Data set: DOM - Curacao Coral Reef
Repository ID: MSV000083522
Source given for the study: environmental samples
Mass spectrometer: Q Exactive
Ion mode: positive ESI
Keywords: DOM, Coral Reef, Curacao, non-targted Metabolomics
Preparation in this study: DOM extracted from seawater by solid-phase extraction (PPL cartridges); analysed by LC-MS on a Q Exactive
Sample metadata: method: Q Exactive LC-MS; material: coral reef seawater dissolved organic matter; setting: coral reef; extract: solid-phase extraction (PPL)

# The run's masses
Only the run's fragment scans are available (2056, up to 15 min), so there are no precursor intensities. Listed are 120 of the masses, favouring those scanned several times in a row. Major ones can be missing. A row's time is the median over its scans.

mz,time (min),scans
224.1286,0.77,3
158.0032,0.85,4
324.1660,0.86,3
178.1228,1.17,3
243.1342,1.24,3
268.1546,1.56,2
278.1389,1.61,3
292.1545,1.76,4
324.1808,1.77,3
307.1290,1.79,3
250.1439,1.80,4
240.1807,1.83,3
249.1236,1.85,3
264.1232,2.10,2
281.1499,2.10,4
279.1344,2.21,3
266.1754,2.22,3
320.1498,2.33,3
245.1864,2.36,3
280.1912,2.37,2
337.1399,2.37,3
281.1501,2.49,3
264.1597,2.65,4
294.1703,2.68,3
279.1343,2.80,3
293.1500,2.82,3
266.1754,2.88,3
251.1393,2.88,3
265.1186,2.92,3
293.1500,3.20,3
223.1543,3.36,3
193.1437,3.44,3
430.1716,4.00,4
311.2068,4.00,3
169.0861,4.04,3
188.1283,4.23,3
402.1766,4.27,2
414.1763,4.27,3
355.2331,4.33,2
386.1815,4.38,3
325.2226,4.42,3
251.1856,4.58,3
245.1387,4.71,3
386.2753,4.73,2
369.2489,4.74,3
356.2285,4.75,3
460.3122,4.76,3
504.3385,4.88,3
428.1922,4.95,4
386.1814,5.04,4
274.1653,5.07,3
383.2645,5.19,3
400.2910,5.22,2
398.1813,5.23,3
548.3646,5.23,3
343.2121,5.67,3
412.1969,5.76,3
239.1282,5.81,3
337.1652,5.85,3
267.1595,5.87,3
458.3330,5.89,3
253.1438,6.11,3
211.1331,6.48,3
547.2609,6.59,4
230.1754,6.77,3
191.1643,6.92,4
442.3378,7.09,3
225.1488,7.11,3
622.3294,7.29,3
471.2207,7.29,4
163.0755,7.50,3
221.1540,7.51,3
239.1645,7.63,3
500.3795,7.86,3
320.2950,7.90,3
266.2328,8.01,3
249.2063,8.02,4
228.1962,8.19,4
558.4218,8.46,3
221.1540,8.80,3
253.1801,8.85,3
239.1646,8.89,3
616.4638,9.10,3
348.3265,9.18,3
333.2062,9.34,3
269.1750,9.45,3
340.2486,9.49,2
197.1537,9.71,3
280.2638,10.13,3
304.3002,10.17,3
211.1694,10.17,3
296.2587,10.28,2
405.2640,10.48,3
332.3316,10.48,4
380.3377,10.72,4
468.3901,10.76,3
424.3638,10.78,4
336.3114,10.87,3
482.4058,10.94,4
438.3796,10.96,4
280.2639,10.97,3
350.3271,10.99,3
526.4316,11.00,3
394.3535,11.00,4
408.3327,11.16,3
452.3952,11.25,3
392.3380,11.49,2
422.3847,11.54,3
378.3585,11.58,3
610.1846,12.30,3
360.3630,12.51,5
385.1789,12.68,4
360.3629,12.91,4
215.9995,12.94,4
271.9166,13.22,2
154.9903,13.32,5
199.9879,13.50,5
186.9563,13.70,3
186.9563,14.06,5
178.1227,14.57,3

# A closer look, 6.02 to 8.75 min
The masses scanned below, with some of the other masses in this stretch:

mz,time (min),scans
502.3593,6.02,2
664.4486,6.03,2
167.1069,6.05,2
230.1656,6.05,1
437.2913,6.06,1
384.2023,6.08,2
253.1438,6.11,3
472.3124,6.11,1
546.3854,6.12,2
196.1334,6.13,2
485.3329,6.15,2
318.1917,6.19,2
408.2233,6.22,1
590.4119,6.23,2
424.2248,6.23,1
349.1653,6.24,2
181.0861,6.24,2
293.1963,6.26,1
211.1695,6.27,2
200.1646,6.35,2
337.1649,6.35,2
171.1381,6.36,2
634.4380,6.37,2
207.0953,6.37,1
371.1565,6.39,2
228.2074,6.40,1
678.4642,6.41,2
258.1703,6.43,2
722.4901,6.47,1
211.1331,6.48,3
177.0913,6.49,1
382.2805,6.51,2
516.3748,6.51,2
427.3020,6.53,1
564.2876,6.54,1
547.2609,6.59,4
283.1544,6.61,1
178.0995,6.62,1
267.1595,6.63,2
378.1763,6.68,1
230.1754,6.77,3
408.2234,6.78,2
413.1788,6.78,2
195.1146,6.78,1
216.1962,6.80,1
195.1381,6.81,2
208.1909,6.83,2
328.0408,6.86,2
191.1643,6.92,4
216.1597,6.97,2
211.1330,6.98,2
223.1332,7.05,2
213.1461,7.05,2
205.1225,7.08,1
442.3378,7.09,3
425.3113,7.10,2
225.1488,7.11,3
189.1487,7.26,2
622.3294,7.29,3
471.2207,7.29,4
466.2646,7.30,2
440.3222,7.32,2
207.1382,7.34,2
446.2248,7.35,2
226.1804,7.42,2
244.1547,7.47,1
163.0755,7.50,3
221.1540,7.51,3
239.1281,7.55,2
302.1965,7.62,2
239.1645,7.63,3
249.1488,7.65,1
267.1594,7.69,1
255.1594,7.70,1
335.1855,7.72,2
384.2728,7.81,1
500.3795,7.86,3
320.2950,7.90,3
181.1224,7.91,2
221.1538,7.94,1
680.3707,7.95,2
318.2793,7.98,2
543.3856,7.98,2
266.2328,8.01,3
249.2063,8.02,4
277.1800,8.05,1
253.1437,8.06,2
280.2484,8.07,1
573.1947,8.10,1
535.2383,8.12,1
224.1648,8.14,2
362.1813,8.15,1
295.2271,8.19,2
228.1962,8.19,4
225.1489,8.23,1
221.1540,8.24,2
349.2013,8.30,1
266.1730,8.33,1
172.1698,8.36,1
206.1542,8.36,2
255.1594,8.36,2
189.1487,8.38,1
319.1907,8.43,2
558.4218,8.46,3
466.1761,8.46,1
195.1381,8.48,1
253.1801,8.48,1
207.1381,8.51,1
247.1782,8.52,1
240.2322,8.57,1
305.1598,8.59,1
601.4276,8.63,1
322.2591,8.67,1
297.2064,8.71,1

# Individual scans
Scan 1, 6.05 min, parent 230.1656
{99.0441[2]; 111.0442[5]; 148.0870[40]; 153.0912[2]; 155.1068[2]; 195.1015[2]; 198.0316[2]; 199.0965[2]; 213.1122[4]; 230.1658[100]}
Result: Fragments with one fitting formula: 148.0870 C8H10N3+. No formula scored well. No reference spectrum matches.

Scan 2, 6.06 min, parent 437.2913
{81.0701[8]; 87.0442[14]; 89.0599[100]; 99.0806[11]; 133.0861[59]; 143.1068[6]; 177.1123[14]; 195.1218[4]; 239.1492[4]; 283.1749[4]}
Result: Fragments with one fitting formula: 143.1068 C8H15O2+, 133.0861 C6H13O3+, 99.0806 C6H11O+, 89.0599 C4H9O2+, 87.0442 C4H7O2+, 81.0701 C6H9+. Possible markers: 133.0861 (polyethylene glycol unit), 89.0599 (polyethylene glycol unit). Tentative formulas, best first: C25H41O6+, score 0.39. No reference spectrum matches.

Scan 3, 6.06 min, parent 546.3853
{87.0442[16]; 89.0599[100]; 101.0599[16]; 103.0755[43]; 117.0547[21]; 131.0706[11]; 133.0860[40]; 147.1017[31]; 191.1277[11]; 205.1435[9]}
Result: Ion formula probably C25H56NO11+.
Fragment ions: 205.1435 C10H21O4+ | 191.1277 C9H19O4+ | 147.1017 C7H15O3+ | 133.0860 C6H13O3+ | 131.0706 C6H11O3+ | 117.0547 C5H9O3+ | 103.0755 C5H11O2+ | 101.0599 C5H9O2+ | 89.0599 C4H9O2+ | 87.0442 C4H7O2+
Chance of each structure for C25H52O11 [M+NH4]+: CCCCOCCOCCOCCOCCOCCOCCOCCOCCOCCOCCOC (0.24) | something else (0.76)

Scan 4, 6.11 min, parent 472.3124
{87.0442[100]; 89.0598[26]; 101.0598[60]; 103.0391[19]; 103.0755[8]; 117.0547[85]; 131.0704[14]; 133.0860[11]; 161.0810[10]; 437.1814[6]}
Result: Ion formula probably C21H46NO10+. The call may need more than this one scan.
Fragment ions: 161.0810 C7H13O4+ | 133.0860 C6H13O3+ | 131.0704 C6H11O3+ | 117.0547 C5H9O3+ | 103.0755 C5H11O2+ | 103.0391 C4H7O3+ | 101.0598 C5H9O2+ | 89.0598 C4H9O2+ | 87.0442 C4H7O2+

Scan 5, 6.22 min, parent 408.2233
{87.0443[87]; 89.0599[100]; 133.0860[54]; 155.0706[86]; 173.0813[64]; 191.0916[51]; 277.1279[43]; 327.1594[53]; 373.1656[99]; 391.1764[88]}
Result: Ion C18H34NO9+, likely [M+NH4]+ of C18H30O9; structure open. A better scan would help confirm this.
Fragment ions: 277.1279 C12H21O7+ | 191.0916 C8H15O5+ | 173.0813 C8H13O4+ | 155.0706 C8H11O3+ | 133.0860 C6H13O3+ | 89.0599 C4H9O2+ | 87.0443 C4H7O2+

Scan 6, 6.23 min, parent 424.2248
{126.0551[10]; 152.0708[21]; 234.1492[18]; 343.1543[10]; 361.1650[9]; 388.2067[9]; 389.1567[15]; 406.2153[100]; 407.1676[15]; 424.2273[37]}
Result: Ion C23H35ClNO4+, likely [M+H]+ of C23H34ClNO4; structure open. A better scan would help confirm this.
Fragment ions: 424.2273 C23H35ClNO4+ (precursor) | 406.2153 C23H33ClNO3+ | 234.1492 C14H20NO2+ | 152.0708 C8H10NO2+ | 126.0551 C6H8NO2+

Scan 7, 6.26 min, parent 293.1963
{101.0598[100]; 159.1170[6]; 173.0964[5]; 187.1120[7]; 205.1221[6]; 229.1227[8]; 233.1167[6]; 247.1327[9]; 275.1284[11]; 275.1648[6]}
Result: Ion C14H29O6+, likely [M+H]+ of C14H28O6; structure open.
Fragment ions: 205.1221 C13H17O2+ | 159.1170 C12H15+ | 101.0598 C5H9O2+

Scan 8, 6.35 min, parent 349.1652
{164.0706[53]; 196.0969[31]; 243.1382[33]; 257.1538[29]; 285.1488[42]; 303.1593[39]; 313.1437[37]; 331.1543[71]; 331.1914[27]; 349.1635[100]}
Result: Ion C19H25O6+, likely [M+H]+ of C19H24O6; structure open.
Fragment ions: 349.1635 C19H25O6+ (precursor) | 331.1543 C19H23O5+ | 313.1437 C19H21O4+ | 303.1593 C18H23O4+ | 285.1488 C18H21O3+ | 257.1538 C17H21O2+ | 243.1382 C16H19O2+

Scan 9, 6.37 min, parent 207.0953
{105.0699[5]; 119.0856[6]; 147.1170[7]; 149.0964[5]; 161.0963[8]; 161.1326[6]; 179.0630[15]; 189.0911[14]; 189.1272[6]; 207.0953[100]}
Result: Ion formula probably C11H15N2S+.

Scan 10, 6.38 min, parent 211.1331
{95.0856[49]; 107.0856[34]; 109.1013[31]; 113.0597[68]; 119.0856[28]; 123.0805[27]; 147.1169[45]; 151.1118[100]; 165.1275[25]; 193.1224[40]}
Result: Losses from the precursor: H2O to 193.1224, CH2O2 to 165.1275, C2H4O2 to 151.1118, CH2O2 + H2O to 147.1169. Fragments with one fitting formula: 165.1275 C11H17O+, 151.1118 C10H15O+, 147.1169 C11H15+, 123.0805 C8H11O+, 119.0856 C9H11+, 113.0597 C6H9O2+, 109.1013 C8H13+, 107.0856 C8H11+, 95.0856 C7H11+. No formula scored well. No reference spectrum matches.

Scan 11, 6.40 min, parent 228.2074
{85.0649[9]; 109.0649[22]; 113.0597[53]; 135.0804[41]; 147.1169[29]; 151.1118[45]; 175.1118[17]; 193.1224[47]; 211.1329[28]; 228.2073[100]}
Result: Fragments with one fitting formula: 85.0649 C5H9O+. No formula scored well. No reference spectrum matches.

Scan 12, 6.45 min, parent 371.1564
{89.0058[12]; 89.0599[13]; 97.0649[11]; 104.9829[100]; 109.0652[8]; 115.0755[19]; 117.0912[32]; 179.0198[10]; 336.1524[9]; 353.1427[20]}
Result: Ion formula probably C15H31O6S2+. A better scan would help confirm this.
Fragment ions: 179.0198 C6H11O2S2+ | 117.0912 C6H13O2+ | 115.0755 C6H11O2+ | 109.0652 C7H9O+ | 104.9829 C3H5S2+ | 97.0649 C6H9O+ | 89.0599 C4H9O2+ | 89.0058 C3H5OS+

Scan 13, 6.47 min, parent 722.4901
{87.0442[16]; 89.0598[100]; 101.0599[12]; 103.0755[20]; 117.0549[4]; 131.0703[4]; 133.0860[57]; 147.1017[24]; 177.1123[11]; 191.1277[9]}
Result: Fragments with one fitting formula: 147.1017 C7H15O3+, 133.0860 C6H13O3+, 103.0755 C5H11O2+, 101.0599 C5H9O2+, 89.0598 C4H9O2+, 87.0442 C4H7O2+. Possible markers: 133.0860 (polyethylene glycol unit), 89.0598 (polyethylene glycol unit). No formula scored well. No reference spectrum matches.

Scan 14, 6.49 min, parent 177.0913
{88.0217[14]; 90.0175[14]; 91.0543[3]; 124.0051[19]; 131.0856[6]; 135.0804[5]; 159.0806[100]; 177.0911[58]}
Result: Ion C11H13O2+, likely [M+H]+ of C11H12O2; structure open.
Fragment ions: 177.0911 C11H13O2+ (precursor) | 159.0806 C11H11O+ | 135.0804 C9H11O+ | 131.0856 C10H11+

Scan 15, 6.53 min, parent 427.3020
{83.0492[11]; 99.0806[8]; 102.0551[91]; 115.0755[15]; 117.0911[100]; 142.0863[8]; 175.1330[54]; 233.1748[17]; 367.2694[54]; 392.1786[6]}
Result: Fragments with one fitting formula: 142.0863 C7H12NO2+, 117.0911 C6H13O2+, 115.0755 C6H11O2+, 102.0551 C4H8NO2+, 99.0806 C6H11O+, 83.0492 C5H7O+. Tentative formulas, best first: C19H43N2O8+, score 0.08. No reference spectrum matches.

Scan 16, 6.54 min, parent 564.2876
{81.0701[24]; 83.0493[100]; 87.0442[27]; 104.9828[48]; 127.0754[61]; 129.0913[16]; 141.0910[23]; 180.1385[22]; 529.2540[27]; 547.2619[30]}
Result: Fragments with one fitting formula: 141.0910 C8H13O2+, 129.0913 C7H13O2+, 127.0754 C7H11O2+, 87.0442 C4H7O2+, 83.0493 C5H7O+, 81.0701 C6H9+. No formula scored well. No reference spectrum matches.

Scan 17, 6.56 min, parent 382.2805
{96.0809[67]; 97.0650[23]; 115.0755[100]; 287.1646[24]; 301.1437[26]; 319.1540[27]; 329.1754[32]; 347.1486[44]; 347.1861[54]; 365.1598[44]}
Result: Composition C18H40NO7+; not identified further. Much of the strong signal is not assigned to this ion.

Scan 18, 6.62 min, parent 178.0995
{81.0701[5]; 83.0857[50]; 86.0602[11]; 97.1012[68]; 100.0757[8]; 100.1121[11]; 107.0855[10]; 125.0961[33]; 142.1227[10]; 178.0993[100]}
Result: [M+H]+ of C8H16ClNO; best candidate, uncertain: 8-chlorooctanamide, NC(=O)CCCCCCCCl. Likely class: Fatty Acyls.
Fragment ions: 178.0993 C8H17ClNO+ (precursor) | 142.1227 C8H16NO+ | 100.1121 C6H14N+ | 100.0757 C5H10NO+ | 97.1012 C7H13+ | 86.0602 C4H8NO+ | 83.0857 C6H11+ | 81.0701 C6H9+
Chance of each structure for C8H16ClNO [M+H]+: 8-chlorooctanamide, NC(=O)CCCCCCCCl (0.64) | something else (0.36)

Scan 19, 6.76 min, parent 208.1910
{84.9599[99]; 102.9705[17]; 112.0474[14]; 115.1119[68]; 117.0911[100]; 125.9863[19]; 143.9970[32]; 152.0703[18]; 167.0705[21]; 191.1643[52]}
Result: Ion C10H26NO3+, likely [M+NH4]+ of C10H22O3; structure open. Much of the strong signal is not assigned to this ion.

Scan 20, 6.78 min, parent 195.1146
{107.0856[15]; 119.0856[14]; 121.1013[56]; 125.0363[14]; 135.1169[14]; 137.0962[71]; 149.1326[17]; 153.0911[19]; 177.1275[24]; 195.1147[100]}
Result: Composition C8H20O3P+; not identified further. Much of the strong signal is not assigned to this ion.

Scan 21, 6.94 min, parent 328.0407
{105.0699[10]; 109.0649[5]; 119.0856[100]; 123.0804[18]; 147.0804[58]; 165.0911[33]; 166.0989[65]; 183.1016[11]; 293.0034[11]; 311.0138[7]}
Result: Losses from the precursor: H2O + NH3 to 293.0034. Fragments with one fitting formula: 123.0804 C8H11O+, 119.0856 C9H11+, 109.0649 C7H9O+, 105.0699 C8H9+. Tentative formulas, best first: C14H15ClNO4S+, score 0.39. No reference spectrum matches.

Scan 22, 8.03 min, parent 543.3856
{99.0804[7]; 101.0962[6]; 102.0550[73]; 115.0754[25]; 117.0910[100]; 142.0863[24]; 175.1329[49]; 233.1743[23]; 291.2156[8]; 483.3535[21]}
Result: Fragments with one fitting formula: 142.0863 C7H12NO2+, 117.0910 C6H13O2+, 115.0754 C6H11O2+, 102.0550 C4H8NO2+, 101.0962 C6H13O+, 99.0804 C6H11O+. Tentative formulas, best first: C25H55N2O10+, score 0.08. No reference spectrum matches.

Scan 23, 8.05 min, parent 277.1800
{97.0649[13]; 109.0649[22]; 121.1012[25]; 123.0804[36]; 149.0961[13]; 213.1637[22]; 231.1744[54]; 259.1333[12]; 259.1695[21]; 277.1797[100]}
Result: [M+H]+ of C17H24O3; best candidate, uncertain: 13-Keto-8(14)-Podocarpen-18-oic acid, CC1(C(=O)O)CCCC2(C)C3CCC(=O)C=C3CCC12.
Fragment ions: 277.1797 C17H25O3+ (precursor) | 259.1695 C17H23O2+ | 231.1744 C16H23O+ | 213.1637 C16H21+ | 149.0961 C10H13O+ | 123.0804 C8H11O+ | 121.1012 C9H13+ | 109.0649 C7H9O+ | 97.0649 C6H9O+
Chance of each structure for C17H24O3 [M+H]+: 13-Keto-8(14)-Podocarpen-18-oic acid, CC1(C(=O)O)CCCC2(C)C3CCC(=O)C=C3CCC12 (0.58) | CC1(C(=O)O)CCC2C(CCC3=CC(=O)CCC32C)C1 (0.04) | CC(C)=C1CC(C)(C(=O)O)C23CCCC12CC(=O)CC3 (0.03) | something else (0.35)

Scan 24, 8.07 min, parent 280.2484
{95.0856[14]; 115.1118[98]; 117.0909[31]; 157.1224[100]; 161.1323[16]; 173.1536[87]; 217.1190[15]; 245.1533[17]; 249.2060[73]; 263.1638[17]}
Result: Ion formula probably C14H34NO4+. The call may need more than this one scan. Much of the strong signal is not assigned to this ion.

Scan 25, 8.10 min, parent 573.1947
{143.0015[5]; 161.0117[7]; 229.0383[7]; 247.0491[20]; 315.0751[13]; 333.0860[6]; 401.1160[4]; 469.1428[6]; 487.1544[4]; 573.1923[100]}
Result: Ion formula probably C24H38KO13+. This ion alone may not settle the call.

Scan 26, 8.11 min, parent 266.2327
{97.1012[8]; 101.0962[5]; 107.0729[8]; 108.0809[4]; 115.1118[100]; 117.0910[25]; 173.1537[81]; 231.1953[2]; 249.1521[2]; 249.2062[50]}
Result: Likely Tri(propylene glycol) butyl ether, CCCCOCC(C)OCC(C)OCC(C)O (C13H28O4, [M+NH4]+). Likely class: Organooxygen compounds.
Fragment ions: 249.2062 C13H29O4+ | 173.1537 C10H21O2+ (piece *C(C)COC(C)COCCCC) | 117.0910 C6H13O2+ (piece *CC(C)OCC(C)O) | 115.1118 C7H15O+ (piece *C(C)COCCCC) | 101.0962 C6H13O+ | 97.1012 C7H13+
Chance of each structure for C13H28O4 [M+NH4]+: Tri(propylene glycol) butyl ether, CCCCOCC(C)OCC(C)OCC(C)O (0.71) | 3-[3-(3-butoxypropoxy)propoxy]propan-1-ol, CCCCOCCCOCCCOCCCO (0.08) | something else (0.21)

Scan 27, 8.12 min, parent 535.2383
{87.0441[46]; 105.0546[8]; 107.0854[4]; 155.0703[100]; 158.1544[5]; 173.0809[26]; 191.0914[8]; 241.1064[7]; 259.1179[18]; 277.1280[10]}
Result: Likely CC(O)CC(=O)OC(C)CC(=O)OC(C)CC(=O)OC(C)CC(=O)OC(C)CC(=O)OC(C)CC(=O)O (C24H38O13, [M+H]+).
Fragment ions: 277.1280 C12H21O7+ | 259.1179 C12H19O6+ | 241.1064 C12H17O5+ | 191.0914 C8H15O5+ | 173.0809 C8H13O4+ | 155.0703 C8H11O3+ | 107.0854 C8H11+ | 105.0546 C4H9O3+ | 87.0441 C4H7O2+
Chance of each structure for C24H38O13 [M+H]+: CC(O)CC(=O)OC(C)CC(=O)OC(C)CC(=O)OC(C)CC(=O)OC(C)CC(=O)OC(C)CC(=O)O (0.71) | something else (0.29)

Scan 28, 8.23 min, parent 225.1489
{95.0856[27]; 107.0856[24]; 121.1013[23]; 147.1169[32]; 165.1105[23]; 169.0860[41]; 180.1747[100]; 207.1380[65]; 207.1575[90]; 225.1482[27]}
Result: Ion C13H21O3+, likely [M+H]+ of C13H20O3; structure open. A better scan would help confirm this.
Fragment ions: 225.1482 C13H21O3+ (precursor) | 207.1380 C13H19O2+ | 169.0860 C9H13O3+ | 147.1169 C11H15+ | 121.1013 C9H13+ | 107.0856 C8H11+ | 95.0856 C7H11+

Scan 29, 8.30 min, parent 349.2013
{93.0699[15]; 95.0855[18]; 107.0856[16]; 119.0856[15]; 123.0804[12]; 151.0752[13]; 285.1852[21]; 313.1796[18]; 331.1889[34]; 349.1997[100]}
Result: Ion C20H29O5+, likely [M+H]+ of C20H28O5; structure open.
Fragment ions: 349.1997 C20H29O5+ (precursor) | 313.1796 C20H25O3+ | 285.1852 C19H25O2+ | 151.0752 C9H11O2+ | 123.0804 C8H11O+ | 119.0856 C9H11+ | 107.0856 C8H11+ | 95.0855 C7H11+ | 93.0699 C7H9+

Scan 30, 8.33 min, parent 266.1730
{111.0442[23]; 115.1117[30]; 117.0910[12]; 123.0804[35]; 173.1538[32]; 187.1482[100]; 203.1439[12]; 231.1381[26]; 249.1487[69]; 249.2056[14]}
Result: Composition C13H25NNaO3+; not identified further. This ion alone may not settle the call.

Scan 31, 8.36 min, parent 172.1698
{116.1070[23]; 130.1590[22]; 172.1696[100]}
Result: Ion C10H22NO+, likely [M+H]+ of C10H21NO; structure open. Likely class: Carboxylic acids and derivatives.
Fragment ions: 172.1696 C10H22NO+ (precursor) | 130.1590 C8H20N+ | 116.1070 C6H14NO+
Chance of each structure for C10H21NO [M+H]+: N,N-Dibutylacetamide, CCCCN(CCCC)C(C)=O (0.39) | something else (0.61)

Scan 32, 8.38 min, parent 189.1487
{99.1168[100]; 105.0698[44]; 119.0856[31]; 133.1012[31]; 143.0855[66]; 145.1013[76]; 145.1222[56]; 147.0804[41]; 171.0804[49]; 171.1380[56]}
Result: Ion C10H21O3+, likely [M+H]+ of C10H20O3; structure open.

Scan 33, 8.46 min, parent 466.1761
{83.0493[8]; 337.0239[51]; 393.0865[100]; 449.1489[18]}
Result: Ion formula probably C19H34NO8P2+. This ion alone may not settle the call.
Fragment ions: 449.1489 C19H31O8P2+ | 393.0865 C15H23O8P2+ | 337.0239 C11H15O8P2+ | 83.0493 C5H7O+

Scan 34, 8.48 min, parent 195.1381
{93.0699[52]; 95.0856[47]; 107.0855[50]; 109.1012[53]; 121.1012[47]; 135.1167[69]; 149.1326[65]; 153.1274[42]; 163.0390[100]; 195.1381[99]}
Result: Composition C12H19O2+; not identified further.
Fragment ions: 195.1381 C12H19O2+ (precursor) | 153.1274 C10H17O+ | 149.1326 C11H17+ | 135.1167 C10H15+ | 121.1012 C9H13+ | 109.1012 C8H13+ | 107.0855 C8H11+ | 95.0856 C7H11+ | 93.0699 C7H9+

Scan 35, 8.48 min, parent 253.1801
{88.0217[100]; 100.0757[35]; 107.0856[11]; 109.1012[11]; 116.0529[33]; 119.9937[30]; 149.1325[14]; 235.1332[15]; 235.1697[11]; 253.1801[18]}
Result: Composition C15H25O3+; not identified further. Much of the strong signal is not assigned to this ion.

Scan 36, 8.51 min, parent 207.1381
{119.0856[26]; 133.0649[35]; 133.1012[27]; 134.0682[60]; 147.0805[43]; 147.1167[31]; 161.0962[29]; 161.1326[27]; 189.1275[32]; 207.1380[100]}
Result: Ion C13H19O2+, likely [M+H]+ of C13H18O2; structure open.
Fragment ions: 207.1380 C13H19O2+ (precursor) | 189.1275 C13H17O+ | 161.1326 C12H17+ | 161.0962 C11H13O+ | 147.1167 C11H15+ | 147.0805 C10H11O+ | 133.1012 C10H13+ | 133.0649 C9H9O+ | 119.0856 C9H11+

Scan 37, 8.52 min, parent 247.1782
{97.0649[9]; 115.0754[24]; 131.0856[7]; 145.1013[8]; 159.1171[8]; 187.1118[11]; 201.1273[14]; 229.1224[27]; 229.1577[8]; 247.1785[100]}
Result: Fragments with one fitting formula: 97.0649 C6H9O+. No formula scored well. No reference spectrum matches.

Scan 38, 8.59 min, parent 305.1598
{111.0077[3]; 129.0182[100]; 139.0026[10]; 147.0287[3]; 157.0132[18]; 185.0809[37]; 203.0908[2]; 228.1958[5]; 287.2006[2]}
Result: Tentatively 1,3-Dibutyl citrate, CCCCOC(=O)CC(O)(CC(=O)OCCCC)C(=O)O or a related isomer (C14H24O7, [M+H]+). Likely class: Carboxylic acids and derivatives.
Fragment ions: 185.0809 C9H13O4+ | 157.0132 C6H5O5+ | 129.0182 C5H5O4+

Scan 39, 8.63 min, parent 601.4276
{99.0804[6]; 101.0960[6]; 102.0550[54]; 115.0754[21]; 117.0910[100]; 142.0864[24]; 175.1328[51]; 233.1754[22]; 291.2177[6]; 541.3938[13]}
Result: Fragments with one fitting formula: 142.0864 C7H12NO2+, 117.0910 C6H13O2+, 115.0754 C6H11O2+, 102.0550 C4H8NO2+, 101.0960 C6H13O+, 99.0804 C6H11O+. No formula scored well. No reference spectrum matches.

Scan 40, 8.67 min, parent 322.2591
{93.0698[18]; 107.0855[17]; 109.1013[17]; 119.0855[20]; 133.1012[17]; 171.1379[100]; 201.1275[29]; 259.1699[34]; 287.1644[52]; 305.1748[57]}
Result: Ion C16H36NO5+, likely [M+NH4]+ of C16H32O5; structure open.
Fragment ions: 171.1379 C10H19O2+ | 133.1012 C10H13+ | 119.0855 C9H11+ | 109.1013 C8H13+ | 107.0855 C8H11+ | 93.0698 C7H9+
Chance of each structure for C16H32O5 [M+NH4]+: 2-[2-(2-ethoxyethoxy)ethoxy]ethyl octanoate, CCCCCCCC(=O)OCCOCCOCCOCC (0.27) | something else (0.73)

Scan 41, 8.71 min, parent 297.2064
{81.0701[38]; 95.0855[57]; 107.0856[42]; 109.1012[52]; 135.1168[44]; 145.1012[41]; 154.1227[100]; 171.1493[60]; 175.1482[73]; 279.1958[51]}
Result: Composition C17H29O4+; not identified further.
Fragment ions: 279.1958 C17H27O3+ | 175.1482 C13H19+ | 145.1012 C11H13+ | 135.1168 C10H15+ | 109.1012 C8H13+ | 107.0856 C8H11+ | 95.0855 C7H11+ | 81.0701 C6H9+

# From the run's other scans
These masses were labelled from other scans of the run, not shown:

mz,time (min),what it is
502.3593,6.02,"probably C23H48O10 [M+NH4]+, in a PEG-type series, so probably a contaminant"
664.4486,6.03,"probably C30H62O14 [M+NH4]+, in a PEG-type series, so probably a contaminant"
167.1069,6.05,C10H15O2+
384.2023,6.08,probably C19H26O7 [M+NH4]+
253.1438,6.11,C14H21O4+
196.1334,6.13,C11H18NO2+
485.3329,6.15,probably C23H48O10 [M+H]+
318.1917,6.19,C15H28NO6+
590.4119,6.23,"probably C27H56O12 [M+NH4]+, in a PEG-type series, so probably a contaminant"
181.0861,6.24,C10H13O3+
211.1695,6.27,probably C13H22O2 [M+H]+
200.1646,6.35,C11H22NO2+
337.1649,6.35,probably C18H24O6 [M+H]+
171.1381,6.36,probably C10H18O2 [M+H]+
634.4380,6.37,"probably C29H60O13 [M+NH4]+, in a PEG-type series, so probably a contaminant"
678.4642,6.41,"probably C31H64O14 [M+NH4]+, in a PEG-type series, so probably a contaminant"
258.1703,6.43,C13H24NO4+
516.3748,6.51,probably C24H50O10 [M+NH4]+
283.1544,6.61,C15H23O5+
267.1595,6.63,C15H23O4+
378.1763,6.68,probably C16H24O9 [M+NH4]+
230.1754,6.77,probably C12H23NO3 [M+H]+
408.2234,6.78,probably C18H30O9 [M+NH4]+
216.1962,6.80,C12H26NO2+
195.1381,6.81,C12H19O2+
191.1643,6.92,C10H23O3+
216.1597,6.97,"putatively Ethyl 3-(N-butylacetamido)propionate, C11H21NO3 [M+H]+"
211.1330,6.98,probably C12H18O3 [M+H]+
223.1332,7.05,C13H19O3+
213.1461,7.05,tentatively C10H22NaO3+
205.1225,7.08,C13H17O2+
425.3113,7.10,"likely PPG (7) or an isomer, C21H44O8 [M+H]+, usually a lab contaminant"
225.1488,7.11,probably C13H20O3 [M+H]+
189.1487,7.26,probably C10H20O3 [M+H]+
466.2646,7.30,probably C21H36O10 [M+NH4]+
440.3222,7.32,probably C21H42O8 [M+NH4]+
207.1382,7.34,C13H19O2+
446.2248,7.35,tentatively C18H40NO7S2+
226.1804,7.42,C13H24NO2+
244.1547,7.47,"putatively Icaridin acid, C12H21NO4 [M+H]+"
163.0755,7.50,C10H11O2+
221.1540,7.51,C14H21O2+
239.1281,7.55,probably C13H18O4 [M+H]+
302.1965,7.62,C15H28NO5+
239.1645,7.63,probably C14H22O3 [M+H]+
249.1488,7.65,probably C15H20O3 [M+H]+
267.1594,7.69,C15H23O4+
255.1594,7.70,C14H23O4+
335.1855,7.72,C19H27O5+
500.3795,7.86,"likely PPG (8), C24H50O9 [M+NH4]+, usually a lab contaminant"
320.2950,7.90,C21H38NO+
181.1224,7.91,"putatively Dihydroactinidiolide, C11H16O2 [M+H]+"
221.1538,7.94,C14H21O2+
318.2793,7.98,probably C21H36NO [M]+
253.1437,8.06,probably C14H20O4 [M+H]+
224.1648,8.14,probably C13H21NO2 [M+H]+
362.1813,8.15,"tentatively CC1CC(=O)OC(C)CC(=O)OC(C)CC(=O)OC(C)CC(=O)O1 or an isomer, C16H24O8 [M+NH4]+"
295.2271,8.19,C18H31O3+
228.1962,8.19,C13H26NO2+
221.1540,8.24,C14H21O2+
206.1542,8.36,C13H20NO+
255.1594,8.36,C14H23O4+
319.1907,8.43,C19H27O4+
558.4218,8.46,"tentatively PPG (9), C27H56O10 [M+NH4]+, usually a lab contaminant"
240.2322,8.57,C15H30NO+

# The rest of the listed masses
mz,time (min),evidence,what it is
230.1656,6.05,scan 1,unlabelled
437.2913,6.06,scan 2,unlabelled
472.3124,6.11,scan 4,tentatively C21H46NO10+
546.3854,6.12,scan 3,"tentatively C25H56NO11+, in a PEG-type series, so probably a contaminant"
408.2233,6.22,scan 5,probably C18H30O9 [M+NH4]+
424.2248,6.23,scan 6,probably C23H34ClNO4 [M+H]+
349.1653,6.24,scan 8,probably C19H24O6 [M+H]+
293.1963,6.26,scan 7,probably C14H28O6 [M+H]+
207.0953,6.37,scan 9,tentatively C11H15N2S+
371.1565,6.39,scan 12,tentatively C15H31O6S2+
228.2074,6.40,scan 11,unlabelled
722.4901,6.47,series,"likely an ethoxylated polymer, one of a series 44.026 Da apart in neutral mass"
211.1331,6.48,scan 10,unlabelled
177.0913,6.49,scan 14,probably C11H12O2 [M+H]+
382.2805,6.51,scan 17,probably C18H40NO7+ (the spectrum may be mixed)
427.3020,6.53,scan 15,unlabelled
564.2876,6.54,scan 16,unlabelled
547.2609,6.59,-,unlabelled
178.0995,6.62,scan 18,"tentatively 8-chlorooctanamide, C8H16ClNO [M+H]+"
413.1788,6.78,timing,probably [M+Na]+ of the molecule that gives 408.2234 (C18H30O9)
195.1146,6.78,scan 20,probably C8H20O3P+ (the spectrum may be mixed)
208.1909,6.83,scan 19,probably C10H22O3 [M+NH4]+ (the spectrum may be mixed)
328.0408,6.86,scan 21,unlabelled
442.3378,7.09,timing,"probably [M+NH4]+ of the molecule that gives 425.3113 (likely PPG (7) or an isomer), usually a lab contaminant"
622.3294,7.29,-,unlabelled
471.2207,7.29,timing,probably [M+Na]+ of the molecule that gives 466.2646 (C21H36O10)
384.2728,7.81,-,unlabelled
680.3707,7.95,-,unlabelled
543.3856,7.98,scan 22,unlabelled
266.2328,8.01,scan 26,"likely Tri(propylene glycol) butyl ether, C13H28O4 [M+NH4]+, usually a lab contaminant"
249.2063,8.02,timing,"probably [M+H]+ of the molecule that gives 266.2328 (likely Tri(propylene glycol) butyl ether), usually a lab contaminant"
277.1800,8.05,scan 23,"tentatively 13-Keto-8(14)-Podocarpen-18-oic acid, C17H24O3 [M+H]+"
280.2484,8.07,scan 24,tentatively C14H34NO4+ (the spectrum may be mixed)
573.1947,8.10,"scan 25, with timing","probably [M+K]+ of the molecule that gives 535.2383 (C24H38O13), usually a lab contaminant"
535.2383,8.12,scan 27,"likely CC(O)CC(=O)OC(C)CC(=O)OC(C)CC(=O)OC(C)CC(=O)OC(C)CC(=O)OC(C)CC(=O)O, C24H38O13 [M+H]+, usually a lab contaminant"
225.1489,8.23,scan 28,probably C13H20O3 [M+H]+
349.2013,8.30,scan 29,probably C20H28O5 [M+H]+
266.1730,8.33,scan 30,probably C13H25NNaO3+
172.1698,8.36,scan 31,probably C10H21NO [M+H]+
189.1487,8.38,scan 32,probably C10H20O3 [M+H]+
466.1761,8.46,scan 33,tentatively C19H34NO8P2+
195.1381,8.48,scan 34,C12H19O2+
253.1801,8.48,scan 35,probably C15H25O3+ (the spectrum may be mixed)
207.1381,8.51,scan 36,probably C13H18O2 [M+H]+
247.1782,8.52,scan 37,unlabelled
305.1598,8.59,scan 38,"tentatively 1,3-Dibutyl citrate or an isomer, C14H24O7 [M+H]+, usually a lab contaminant"
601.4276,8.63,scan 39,unlabelled
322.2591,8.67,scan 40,probably C16H32O5 [M+NH4]+
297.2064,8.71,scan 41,C17H29O4+

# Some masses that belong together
- At 6.78 min, 2 masses probably come from one molecule, C18H30O9: 408.2234 [M+NH4]+ and 413.1788 [M+Na]+.
- At 7.10 min, 2 masses probably come from one molecule, likely PPG (7) or an isomer (C21H44O8), usually a lab contaminant: 425.3113 [M+H]+ and 442.3378 [M+NH4]+.
- At 7.30 min, 2 masses probably come from one molecule, C21H36O10: 466.2646 [M+NH4]+ and 471.2207 [M+Na]+.
- At 8.01 min, 2 masses probably come from one molecule, likely Tri(propylene glycol) butyl ether (C13H28O4), usually a lab contaminant: 266.2328 [M+NH4]+ and 249.2063 [M+H]+.
- At 8.12 min, 2 masses probably come from one molecule, likely CC(O)CC(=O)OC(C)CC(=O)OC(C)CC(=O)OC(C)CC(=O)OC(C)CC(=O)OC(C)CC(=O)O (C24H38O13), usually a lab contaminant: 535.2383 [M+H]+ and 573.1947 [M+K]+.